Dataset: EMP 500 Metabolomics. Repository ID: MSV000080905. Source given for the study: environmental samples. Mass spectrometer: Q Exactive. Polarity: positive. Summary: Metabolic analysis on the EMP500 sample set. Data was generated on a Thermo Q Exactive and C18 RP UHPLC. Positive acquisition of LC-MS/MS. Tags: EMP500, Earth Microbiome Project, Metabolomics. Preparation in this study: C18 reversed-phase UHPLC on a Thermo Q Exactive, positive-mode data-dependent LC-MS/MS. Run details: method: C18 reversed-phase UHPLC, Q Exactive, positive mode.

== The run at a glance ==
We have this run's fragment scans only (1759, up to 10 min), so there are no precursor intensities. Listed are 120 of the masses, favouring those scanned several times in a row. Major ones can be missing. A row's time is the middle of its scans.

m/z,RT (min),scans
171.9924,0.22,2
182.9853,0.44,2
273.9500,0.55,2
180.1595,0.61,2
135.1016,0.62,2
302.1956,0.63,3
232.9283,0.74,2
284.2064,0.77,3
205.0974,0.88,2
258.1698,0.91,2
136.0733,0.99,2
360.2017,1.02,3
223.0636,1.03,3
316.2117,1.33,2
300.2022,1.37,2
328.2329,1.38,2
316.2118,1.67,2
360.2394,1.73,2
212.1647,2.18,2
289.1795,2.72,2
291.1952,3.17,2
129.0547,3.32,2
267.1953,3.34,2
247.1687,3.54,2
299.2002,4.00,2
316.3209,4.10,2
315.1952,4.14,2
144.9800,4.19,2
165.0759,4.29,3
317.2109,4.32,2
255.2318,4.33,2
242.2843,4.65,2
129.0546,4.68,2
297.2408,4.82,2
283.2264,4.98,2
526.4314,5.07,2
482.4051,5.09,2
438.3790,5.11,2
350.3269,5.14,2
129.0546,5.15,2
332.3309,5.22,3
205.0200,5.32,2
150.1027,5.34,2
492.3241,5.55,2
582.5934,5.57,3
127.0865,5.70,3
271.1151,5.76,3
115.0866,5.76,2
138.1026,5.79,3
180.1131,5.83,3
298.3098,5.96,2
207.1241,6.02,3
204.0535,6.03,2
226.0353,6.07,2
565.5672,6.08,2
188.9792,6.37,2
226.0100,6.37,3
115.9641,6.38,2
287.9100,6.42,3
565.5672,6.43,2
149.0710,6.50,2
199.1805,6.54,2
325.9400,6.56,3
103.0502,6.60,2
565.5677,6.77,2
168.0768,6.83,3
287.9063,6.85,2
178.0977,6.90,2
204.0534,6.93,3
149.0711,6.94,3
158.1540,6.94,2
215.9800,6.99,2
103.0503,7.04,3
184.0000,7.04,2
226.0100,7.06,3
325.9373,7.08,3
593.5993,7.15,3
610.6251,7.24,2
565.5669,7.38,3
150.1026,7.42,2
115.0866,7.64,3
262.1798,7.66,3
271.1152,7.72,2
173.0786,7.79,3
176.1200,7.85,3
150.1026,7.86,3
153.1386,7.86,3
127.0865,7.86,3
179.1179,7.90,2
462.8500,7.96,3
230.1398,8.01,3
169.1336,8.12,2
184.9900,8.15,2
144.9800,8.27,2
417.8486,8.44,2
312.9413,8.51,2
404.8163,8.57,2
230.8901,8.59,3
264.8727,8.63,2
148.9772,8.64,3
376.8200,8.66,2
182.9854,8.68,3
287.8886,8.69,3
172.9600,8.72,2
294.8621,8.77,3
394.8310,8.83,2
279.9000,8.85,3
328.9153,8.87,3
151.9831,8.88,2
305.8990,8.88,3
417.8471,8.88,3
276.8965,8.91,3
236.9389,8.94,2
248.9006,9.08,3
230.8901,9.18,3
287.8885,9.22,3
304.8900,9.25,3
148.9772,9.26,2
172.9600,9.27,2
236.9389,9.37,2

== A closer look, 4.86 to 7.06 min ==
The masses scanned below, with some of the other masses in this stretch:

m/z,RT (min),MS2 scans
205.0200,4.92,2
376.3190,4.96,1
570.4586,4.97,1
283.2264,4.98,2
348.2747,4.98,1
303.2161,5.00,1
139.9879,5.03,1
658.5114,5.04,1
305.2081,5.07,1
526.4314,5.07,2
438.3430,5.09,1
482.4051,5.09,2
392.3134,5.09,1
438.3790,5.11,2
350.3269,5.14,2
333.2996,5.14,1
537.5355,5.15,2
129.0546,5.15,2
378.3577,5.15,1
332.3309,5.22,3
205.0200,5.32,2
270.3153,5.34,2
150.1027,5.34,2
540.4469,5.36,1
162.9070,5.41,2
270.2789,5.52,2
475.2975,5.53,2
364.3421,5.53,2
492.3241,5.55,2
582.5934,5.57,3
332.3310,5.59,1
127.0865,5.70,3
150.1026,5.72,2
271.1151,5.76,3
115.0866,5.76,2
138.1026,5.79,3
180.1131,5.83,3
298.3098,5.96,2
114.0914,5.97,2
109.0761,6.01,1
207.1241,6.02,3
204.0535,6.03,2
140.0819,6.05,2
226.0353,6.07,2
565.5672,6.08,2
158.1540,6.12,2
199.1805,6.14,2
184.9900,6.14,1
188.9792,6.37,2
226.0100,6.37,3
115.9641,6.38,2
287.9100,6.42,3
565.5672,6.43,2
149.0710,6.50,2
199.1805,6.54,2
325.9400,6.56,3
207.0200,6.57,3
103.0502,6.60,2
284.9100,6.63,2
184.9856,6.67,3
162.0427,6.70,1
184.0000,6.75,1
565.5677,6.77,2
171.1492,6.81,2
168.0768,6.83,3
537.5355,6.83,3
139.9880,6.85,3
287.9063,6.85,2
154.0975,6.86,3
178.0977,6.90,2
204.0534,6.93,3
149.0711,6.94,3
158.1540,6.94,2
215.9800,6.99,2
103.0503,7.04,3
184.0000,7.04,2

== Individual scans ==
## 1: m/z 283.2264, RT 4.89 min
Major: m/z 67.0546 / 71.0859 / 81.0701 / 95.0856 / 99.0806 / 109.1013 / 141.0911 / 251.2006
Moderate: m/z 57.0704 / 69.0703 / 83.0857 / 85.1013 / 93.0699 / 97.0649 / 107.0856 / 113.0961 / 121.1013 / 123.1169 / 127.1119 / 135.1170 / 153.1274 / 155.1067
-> Tentatively the lipid FA 16:2;O methyl ester (C17H30O3, [M+H]+). Confidence 0.52.
Fragment ions:
  57.0704 = C4H9+
  67.0546 = C5H7+
  69.0703 = C5H9+
  71.0859 = C5H11+
  81.0701 = C6H9+
  83.0857 = C6H11+
  85.1013 = C6H13+
  93.0699 = C7H9+
  95.0856 = C7H11+
  97.0649 = C6H9O+
  99.0806 = C6H11O+
  107.0856 = C8H11+
  109.1013 = C8H13+
  113.0961 = C7H13O+
  121.1013 = C9H13+
  123.1169 = C9H15+
  127.1119 = C8H15O+
  135.1170 = C10H15+
  141.0911 = C8H13O2+
  153.1274 = C10H17O+
  155.1067 = C9H15O2+
  251.2006 = C16H27O2+

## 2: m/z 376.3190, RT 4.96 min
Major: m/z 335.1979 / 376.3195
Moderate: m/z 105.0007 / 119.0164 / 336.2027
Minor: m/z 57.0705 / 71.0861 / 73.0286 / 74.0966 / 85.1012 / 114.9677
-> Best ion formula, uncertain: C24H42NO2+. This scan alone may not settle the call. Much of the strong signal is not assigned to this ion.

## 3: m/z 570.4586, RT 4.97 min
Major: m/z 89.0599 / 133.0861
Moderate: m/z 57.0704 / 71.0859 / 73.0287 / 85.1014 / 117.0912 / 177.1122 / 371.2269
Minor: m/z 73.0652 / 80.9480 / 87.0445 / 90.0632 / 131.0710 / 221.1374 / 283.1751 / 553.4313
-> Tentatively CCCCCCCCCCCCCOCCOCCOCCOCCOCCOCCOCCOCCO or a related isomer (C29H60O9, [M+NH4]+). Confidence 0.54. Likely class: Organooxygen compounds.
Fragment ions:
  57.0704 = C4H9+
  71.0859 = C5H11+
  73.0287 = C3H5O2+
  85.1014 = C6H13+
  89.0599 = C4H9O2+
  117.0912 = C6H13O2+
  133.0861 = C6H13O3+
  177.1122 = C8H17O4+
  371.2269 = C16H35O9+

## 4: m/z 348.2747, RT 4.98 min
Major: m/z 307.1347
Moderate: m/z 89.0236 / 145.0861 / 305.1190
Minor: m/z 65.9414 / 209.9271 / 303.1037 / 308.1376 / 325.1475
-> Composition C18H38NO5+; not identified further. This scan alone may not settle the call. Much of the strong signal is not assigned to this ion.

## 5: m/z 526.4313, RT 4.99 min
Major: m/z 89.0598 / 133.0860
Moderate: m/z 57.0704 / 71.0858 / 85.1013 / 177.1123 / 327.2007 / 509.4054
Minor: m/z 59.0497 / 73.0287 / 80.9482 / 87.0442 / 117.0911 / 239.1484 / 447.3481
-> [M+NH4]+ of C27H56O8; probably CCCCCCCCCCCCCOCCOCCOCCOCCOCCOCCOCCO or a near isomer. Confidence 0.70.
Fragment ions:
  57.0704 = C4H9+
  59.0497 = C3H7O+
  71.0858 = C5H11+
  85.1013 = C6H13+
  327.2007 = C14H31O8+
  509.4054 = C27H57O8+

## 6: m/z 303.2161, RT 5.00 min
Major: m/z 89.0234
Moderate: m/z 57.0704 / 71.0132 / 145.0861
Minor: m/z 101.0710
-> Tentatively dibutyl 2-butoxybutanedioate, CCCCOC(=O)CC(OCCCC)C(=O)OCCCC (C16H30O5, [M+H]+). Confidence 0.60.
Candidates for C16H30O5 [M+H]+, with the chance of each:
  dibutyl 2-butoxybutanedioate, CCCCOC(=O)CC(OCCCC)C(=O)OCCCC 0.60
  bis(2-methylpropyl) 2-(2-methylpropoxy)butanedioate, CC(C)COC(=O)CC(OCC(C)C)C(=O)OCC(C)C 0.09
  something else 0.31
Fragment ions:
  57.0704 = C4H9+
  71.0132 = C3H3O2+
  89.0234 = C3H5O3+
  145.0861 = C7H13O3+

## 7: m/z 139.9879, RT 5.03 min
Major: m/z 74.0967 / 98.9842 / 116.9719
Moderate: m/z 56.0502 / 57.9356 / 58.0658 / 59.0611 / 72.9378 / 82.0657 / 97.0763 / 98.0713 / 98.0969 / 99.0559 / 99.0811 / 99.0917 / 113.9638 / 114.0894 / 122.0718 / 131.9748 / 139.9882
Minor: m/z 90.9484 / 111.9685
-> Reads as inorganic or metal-containing ion. This scan alone may not settle the call. Confidence 0.78.

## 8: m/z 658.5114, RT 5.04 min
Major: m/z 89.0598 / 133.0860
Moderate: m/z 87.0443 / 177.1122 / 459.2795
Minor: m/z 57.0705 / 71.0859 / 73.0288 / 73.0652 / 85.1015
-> Likely formula C33H68O11 ([M+NH4]+, ion C33H72NO11+). Confidence 0.78. Likely class: Organooxygen compounds.
Candidates for C33H68O11 [M+NH4]+, with the chance of each:
  C13-Alcohol-10-ethoxylate, CCCCCCCCCCCCCOCCOCCOCCOCCOCCOCCOCCOCCOCCOCCO 0.23
  CCCCCCCCCCCC(C)OCCOCCOCCOCCOCCOCCOCCOCCOCCOCCO 0.20
  CC(C)CCCCCCCCCCOCCOCCOCCOCCOCCOCCOCCOCCOCCOCCO 0.05
  something else 0.52
Fragment ions:
  57.0705 = C4H9+
  71.0859 = C5H11+
  87.0443 = C4H7O2+
  89.0598 = C4H9O2+
  133.0860 = C6H13O3+
  177.1122 = C8H17O4+
  459.2795 = C20H43O11+

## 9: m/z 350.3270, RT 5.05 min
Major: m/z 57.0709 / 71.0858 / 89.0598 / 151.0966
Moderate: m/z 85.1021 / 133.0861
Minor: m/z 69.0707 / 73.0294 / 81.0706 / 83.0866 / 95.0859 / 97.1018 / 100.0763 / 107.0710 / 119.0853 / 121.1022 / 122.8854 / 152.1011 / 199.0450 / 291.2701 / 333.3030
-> Tentatively 2-[2-(2-tridecoxyethoxy)ethoxy]ethanol, CCCCCCCCCCCCCOCCOCCOCCO or a related isomer (C19H40O4, [M+NH4]+). Confidence 0.58. Likely class: Organooxygen compounds.
Fragment ions:
  57.0709 = C4H9+
  69.0707 = C5H9+
  71.0858 = C5H11+
  85.1021 = C6H13+
  151.0966 = C6H15O4+

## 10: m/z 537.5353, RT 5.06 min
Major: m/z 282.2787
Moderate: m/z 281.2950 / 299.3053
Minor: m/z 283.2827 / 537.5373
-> Tentatively N-[2-(hexadecanoylamino)ethyl]hexadecanamide, CCCCCCCCCCCCCCCC(=O)NCCNC(=O)CCCCCCCCCCCCCCC or a related isomer (C34H68N2O2, [M+H]+). Confidence 0.68. Likely class: Fatty Acyls.
Fragment ions:
  281.2950 = C18H37N2+
  282.2787 = C18H36NO+
  299.3053 = C18H39N2O+
  537.5373 = precursor

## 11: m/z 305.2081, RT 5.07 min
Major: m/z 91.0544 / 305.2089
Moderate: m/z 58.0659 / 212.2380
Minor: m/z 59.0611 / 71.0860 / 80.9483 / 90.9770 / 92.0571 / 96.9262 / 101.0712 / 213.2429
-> Likely formula C17H30O3 ([M+Na]+, ion C17H30NaO3+). This scan alone may not settle the call. Confidence 0.81.
Fragment ions:
  71.0860 = C5H11+
  91.0544 = C7H7+
  305.2089 = precursor

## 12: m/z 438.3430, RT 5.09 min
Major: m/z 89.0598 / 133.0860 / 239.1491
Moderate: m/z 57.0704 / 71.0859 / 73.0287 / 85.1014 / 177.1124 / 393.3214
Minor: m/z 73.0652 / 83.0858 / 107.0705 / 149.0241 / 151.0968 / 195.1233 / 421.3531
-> Likely formula C22H44O7 ([M+NH4]+, ion C22H48NO7+). Confidence 0.85.
Fragment ions:
  57.0704 = C4H9+
  71.0859 = C5H11+
  73.0287 = C3H5O2+
  85.1014 = C6H13+
  89.0598 = C4H9O2+
  133.0860 = C6H13O3+
  177.1124 = C8H17O4+
  195.1233 = C8H19O5+
  239.1491 = C10H23O6+
  393.3214 = C21H45O6+

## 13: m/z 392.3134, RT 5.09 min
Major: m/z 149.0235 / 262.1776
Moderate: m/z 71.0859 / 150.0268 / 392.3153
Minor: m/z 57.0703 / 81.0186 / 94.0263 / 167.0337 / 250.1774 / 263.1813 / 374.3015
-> Likely the lipid FA 18:1 amide of diethanolamine (C22H43NO3, [M+Na]+). This ion alone may not settle the call. Confidence 0.76.
Fragment ions:
  57.0703 = C4H9+
  71.0859 = C5H11+
  94.0263 = C3H5NNaO+
  262.1776 = C14H25NNaO2+
  392.3153 = precursor

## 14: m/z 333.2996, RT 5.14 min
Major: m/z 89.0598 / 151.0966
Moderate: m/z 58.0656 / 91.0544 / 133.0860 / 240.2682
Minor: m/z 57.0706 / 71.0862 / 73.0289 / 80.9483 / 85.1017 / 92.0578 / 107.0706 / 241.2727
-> Elutes with scan 9, and together they fit one molecule, C19H40O4, as [M+NH4]+ there and [M+H]+ here. Tentatively 2-[2-(2-tridecoxyethoxy)ethoxy]ethanol, CCCCCCCCCCCCCOCCOCCOCCO or a related isomer (C19H40O4, [M+H]+). Confidence 0.61. Likely class: Organooxygen compounds.
Fragment ions:
  57.0706 = C4H9+
  71.0862 = C5H11+
  85.1017 = C6H13+
  91.0544 = C7H7+
  107.0706 = C4H11O3+
  151.0966 = C6H15O4+

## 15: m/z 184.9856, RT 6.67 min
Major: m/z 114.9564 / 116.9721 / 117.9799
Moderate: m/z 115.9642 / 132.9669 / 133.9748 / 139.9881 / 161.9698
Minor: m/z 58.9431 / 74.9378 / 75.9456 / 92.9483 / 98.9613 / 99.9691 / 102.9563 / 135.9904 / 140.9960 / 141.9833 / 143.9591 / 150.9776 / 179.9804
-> Reads as inorganic or metal-containing ion. Confidence 0.80.

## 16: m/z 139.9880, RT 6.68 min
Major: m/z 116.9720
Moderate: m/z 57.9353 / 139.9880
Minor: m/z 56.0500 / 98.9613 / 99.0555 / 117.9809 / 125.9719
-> Reads as inorganic or metal-containing ion. This scan alone may not settle the call. Confidence 0.78.

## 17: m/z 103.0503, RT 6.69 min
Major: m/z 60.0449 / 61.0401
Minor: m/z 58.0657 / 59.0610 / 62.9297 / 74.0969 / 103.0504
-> Likely Acetylurea, CC(=O)NC(N)=O (C3H6N2O2, [M+H]+). Confidence 0.80.
Candidates for C3H6N2O2 [M+H]+, with the chance of each:
  Acetylurea, CC(=O)NC(N)=O 0.80
  something else 0.20
Fragment ions:
  60.0449 = C2H6NO+
  103.0504 = precursor

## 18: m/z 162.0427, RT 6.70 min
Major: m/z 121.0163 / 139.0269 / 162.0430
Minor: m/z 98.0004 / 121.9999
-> Likely calcium adduct ion: CaC2H10N4O2+. Confidence 0.67.

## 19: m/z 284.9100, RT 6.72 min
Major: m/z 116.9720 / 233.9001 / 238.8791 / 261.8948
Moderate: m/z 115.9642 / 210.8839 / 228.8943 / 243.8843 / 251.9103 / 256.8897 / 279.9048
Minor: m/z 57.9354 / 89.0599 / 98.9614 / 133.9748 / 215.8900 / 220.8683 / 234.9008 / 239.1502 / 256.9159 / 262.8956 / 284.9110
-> Reads as inorganic or metal-containing ion. Confidence 0.80.

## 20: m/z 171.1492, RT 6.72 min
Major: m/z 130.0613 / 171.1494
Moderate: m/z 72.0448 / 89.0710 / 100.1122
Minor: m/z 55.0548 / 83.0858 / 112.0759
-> Likely formula C9H18N2O ([M+H]+, ion C9H19N2O+). Much of the strong signal is not assigned to this ion.

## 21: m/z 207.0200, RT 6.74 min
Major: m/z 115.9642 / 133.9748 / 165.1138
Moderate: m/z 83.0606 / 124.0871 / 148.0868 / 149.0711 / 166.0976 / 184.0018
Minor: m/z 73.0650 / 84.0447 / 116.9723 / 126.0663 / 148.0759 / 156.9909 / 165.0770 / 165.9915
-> No confident match or formula.

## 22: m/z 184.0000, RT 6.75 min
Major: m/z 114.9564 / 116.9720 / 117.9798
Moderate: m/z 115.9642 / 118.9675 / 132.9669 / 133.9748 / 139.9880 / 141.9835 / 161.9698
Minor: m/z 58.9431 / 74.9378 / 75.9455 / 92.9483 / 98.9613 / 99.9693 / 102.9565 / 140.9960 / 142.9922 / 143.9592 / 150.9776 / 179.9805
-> Reads as inorganic or metal-containing ion. Confidence 0.80.

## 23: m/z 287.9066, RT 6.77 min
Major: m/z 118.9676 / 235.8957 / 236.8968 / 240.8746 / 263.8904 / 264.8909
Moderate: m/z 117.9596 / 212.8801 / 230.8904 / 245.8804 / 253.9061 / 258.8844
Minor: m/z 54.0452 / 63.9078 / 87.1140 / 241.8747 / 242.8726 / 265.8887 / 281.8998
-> Reads as inorganic or metal-containing ion. Confidence 0.80.

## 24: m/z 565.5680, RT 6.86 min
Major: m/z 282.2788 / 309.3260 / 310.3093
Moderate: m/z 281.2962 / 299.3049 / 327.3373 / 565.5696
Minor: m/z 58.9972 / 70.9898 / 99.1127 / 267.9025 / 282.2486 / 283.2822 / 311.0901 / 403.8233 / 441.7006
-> [M+H]+ of C36H72N2O2; probably N-[2-(hexadecanoylamino)ethyl]octadecanamide, CCCCCCCCCCCCCCCCCC(=O)NCCNC(=O)CCCCCCCCCCCCCCC or a near isomer. Confidence 0.73. Likely class: Fatty Acyls.
Fragment ions:
  281.2962 = C18H37N2+
  282.2788 = C18H36NO+
  299.3049 = C18H39N2O+
  309.3260 = C20H41N2+
  310.3093 = C20H40NO+
  327.3373 = C20H43N2O+
  565.5696 = precursor

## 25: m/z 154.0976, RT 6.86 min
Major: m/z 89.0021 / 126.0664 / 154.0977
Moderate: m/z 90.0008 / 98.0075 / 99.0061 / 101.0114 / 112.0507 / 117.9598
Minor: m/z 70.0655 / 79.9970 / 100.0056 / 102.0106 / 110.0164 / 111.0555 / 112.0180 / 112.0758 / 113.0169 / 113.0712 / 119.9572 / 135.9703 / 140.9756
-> Likely formula C7H11N3O ([M+H]+, ion C7H12N3O+).

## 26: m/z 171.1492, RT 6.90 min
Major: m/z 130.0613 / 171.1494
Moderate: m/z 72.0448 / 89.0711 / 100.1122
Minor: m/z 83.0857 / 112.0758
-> Likely formula C9H18N2O ([M+H]+, ion C9H19N2O+). Much of the strong signal is not assigned to this ion.

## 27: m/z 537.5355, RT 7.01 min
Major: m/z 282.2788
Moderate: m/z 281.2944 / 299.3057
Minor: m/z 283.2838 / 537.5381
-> Tentatively N-[2-(hexadecanoylamino)ethyl]hexadecanamide, CCCCCCCCCCCCCCCC(=O)NCCNC(=O)CCCCCCCCCCCCCCC or a related isomer (C34H68N2O2, [M+H]+). Confidence 0.68. Likely class: Fatty Acyls.
Fragment ions:
  281.2944 = C18H37N2+
  282.2788 = C18H36NO+
  299.3057 = C18H39N2O+
  537.5381 = precursor

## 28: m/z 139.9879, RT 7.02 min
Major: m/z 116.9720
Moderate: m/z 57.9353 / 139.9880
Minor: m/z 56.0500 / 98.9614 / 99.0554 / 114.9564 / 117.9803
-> Reads as inorganic or metal-containing ion. This scan alone may not settle the call. Confidence 0.78.

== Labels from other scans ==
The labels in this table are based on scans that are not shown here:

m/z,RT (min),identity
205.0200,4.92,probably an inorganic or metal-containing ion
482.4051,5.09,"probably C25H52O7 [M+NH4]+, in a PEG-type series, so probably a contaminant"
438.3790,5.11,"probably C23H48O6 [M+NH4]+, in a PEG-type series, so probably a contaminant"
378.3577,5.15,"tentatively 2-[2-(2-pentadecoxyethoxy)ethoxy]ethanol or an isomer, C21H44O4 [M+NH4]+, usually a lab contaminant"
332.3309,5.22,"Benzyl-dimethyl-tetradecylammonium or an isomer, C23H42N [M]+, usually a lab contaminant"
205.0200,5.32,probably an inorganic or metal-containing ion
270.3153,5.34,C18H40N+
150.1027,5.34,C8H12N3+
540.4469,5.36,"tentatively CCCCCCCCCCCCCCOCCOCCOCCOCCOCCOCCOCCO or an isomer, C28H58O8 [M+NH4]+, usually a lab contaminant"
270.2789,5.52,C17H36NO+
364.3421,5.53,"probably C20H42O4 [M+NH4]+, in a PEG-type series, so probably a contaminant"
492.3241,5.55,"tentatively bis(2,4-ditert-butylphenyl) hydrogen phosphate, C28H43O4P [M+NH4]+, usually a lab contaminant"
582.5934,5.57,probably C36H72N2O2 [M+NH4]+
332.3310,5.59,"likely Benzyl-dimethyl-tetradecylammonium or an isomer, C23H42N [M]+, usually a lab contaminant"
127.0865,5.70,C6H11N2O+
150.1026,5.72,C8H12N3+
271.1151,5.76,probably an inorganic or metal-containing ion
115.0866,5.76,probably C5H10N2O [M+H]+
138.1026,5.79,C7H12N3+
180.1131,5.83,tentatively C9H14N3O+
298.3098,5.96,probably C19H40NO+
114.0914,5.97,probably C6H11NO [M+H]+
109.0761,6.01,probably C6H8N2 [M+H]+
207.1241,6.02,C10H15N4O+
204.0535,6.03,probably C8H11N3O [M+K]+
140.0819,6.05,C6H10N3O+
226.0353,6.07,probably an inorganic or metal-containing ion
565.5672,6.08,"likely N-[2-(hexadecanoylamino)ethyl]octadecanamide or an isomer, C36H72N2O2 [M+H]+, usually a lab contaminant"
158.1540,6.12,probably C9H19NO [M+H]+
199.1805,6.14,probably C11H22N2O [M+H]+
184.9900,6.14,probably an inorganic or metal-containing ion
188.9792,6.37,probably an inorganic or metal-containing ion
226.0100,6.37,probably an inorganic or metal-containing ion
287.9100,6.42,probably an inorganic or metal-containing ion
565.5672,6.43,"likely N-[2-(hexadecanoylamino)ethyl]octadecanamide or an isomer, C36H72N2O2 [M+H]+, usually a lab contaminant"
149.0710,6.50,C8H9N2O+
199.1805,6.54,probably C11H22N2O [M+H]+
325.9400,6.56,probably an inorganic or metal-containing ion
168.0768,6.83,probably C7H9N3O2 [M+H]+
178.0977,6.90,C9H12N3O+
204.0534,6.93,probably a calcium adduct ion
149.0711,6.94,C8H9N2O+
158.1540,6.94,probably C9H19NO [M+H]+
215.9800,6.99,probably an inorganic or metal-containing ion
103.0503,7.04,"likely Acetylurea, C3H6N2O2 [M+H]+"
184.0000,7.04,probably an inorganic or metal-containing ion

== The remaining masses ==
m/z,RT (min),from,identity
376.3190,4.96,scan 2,tentatively C24H42NO2+ (the spectrum may be mixed)
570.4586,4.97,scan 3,"tentatively CCCCCCCCCCCCCOCCOCCOCCOCCOCCOCCOCCOCCO or an isomer, C29H60O9 [M+NH4]+, usually a lab contaminant"
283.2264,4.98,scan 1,"tentatively FA 16:2;O methyl ester, C17H30O3 [M+H]+"
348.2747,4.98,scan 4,probably C18H38NO5+ (the spectrum may be mixed)
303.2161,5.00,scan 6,"tentatively dibutyl 2-butoxybutanedioate, C16H30O5 [M+H]+, usually a lab contaminant"
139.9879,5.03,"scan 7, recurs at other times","probably an inorganic or metal-containing ion (perhaps background, or a peak's tail)"
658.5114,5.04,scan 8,probably C33H68O11 [M+NH4]+
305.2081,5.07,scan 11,probably C17H30O3 [M+Na]+
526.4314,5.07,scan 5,"likely CCCCCCCCCCCCCOCCOCCOCCOCCOCCOCCOCCO or an isomer, C27H56O8 [M+NH4]+, usually a lab contaminant"
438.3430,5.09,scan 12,probably C22H44O7 [M+NH4]+
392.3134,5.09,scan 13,"likely FA 18:1 amide of diethanolamine, C22H43NO3 [M+Na]+, usually a lab contaminant"
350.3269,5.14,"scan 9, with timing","probably [M+NH4]+ of the molecule that gives 333.2996 (tentatively 2-[2-(2-tridecoxyethoxy)ethoxy]ethanol or an isomer), usually a lab contaminant"
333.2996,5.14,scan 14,"tentatively 2-[2-(2-tridecoxyethoxy)ethoxy]ethanol or an isomer, C19H40O4 [M+H]+, usually a lab contaminant"
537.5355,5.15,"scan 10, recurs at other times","tentatively N-[2-(hexadecanoylamino)ethyl]hexadecanamide or an isomer, C34H68N2O2 [M+H]+, usually a lab contaminant (perhaps background, or a peak's tail)"
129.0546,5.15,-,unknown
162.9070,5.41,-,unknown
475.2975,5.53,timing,"probably [M+H]+ of the molecule that gives 492.3241 (C28H43O4P), usually a lab contaminant"
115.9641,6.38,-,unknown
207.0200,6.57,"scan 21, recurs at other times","unknown (perhaps background, or a peak's tail)"
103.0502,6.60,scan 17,"likely Acetylurea, C3H6N2O2 [M+H]+"
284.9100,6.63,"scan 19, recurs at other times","probably an inorganic or metal-containing ion (perhaps background, or a peak's tail)"
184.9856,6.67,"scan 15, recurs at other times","probably an inorganic or metal-containing ion (perhaps background, or a peak's tail)"
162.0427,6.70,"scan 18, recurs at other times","probably a calcium adduct ion (perhaps background, or a peak's tail)"
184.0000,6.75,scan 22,probably an inorganic or metal-containing ion
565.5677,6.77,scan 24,"likely N-[2-(hexadecanoylamino)ethyl]octadecanamide or an isomer, C36H72N2O2 [M+H]+, usually a lab contaminant"
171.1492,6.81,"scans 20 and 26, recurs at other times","probably C9H18N2O [M+H]+ (the spectrum may be mixed) (perhaps background, or a peak's tail)"
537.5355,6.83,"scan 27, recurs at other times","tentatively N-[2-(hexadecanoylamino)ethyl]hexadecanamide or an isomer, C34H68N2O2 [M+H]+, usually a lab contaminant (perhaps background, or a peak's tail)"
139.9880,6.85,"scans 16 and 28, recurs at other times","probably an inorganic or metal-containing ion (perhaps background, or a peak's tail)"
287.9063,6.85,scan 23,probably an inorganic or metal-containing ion
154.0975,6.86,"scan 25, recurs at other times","probably C7H11N3O [M+H]+ (perhaps background, or a peak's tail)"

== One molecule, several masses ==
- At 5.14 min, 2 masses probably come from one molecule, tentatively 2-[2-(2-tridecoxyethoxy)ethoxy]ethanol or an isomer (C19H40O4), usually a lab contaminant: 333.2996 [M+H]+ and 350.3269 [M+NH4]+.
- At 5.55 min, 2 masses probably come from one molecule, tentatively bis(2,4-ditert-butylphenyl) hydrogen phosphate (C28H43O4P), usually a lab contaminant: 492.3241 [M+NH4]+ and 475.2975 [M+H]+.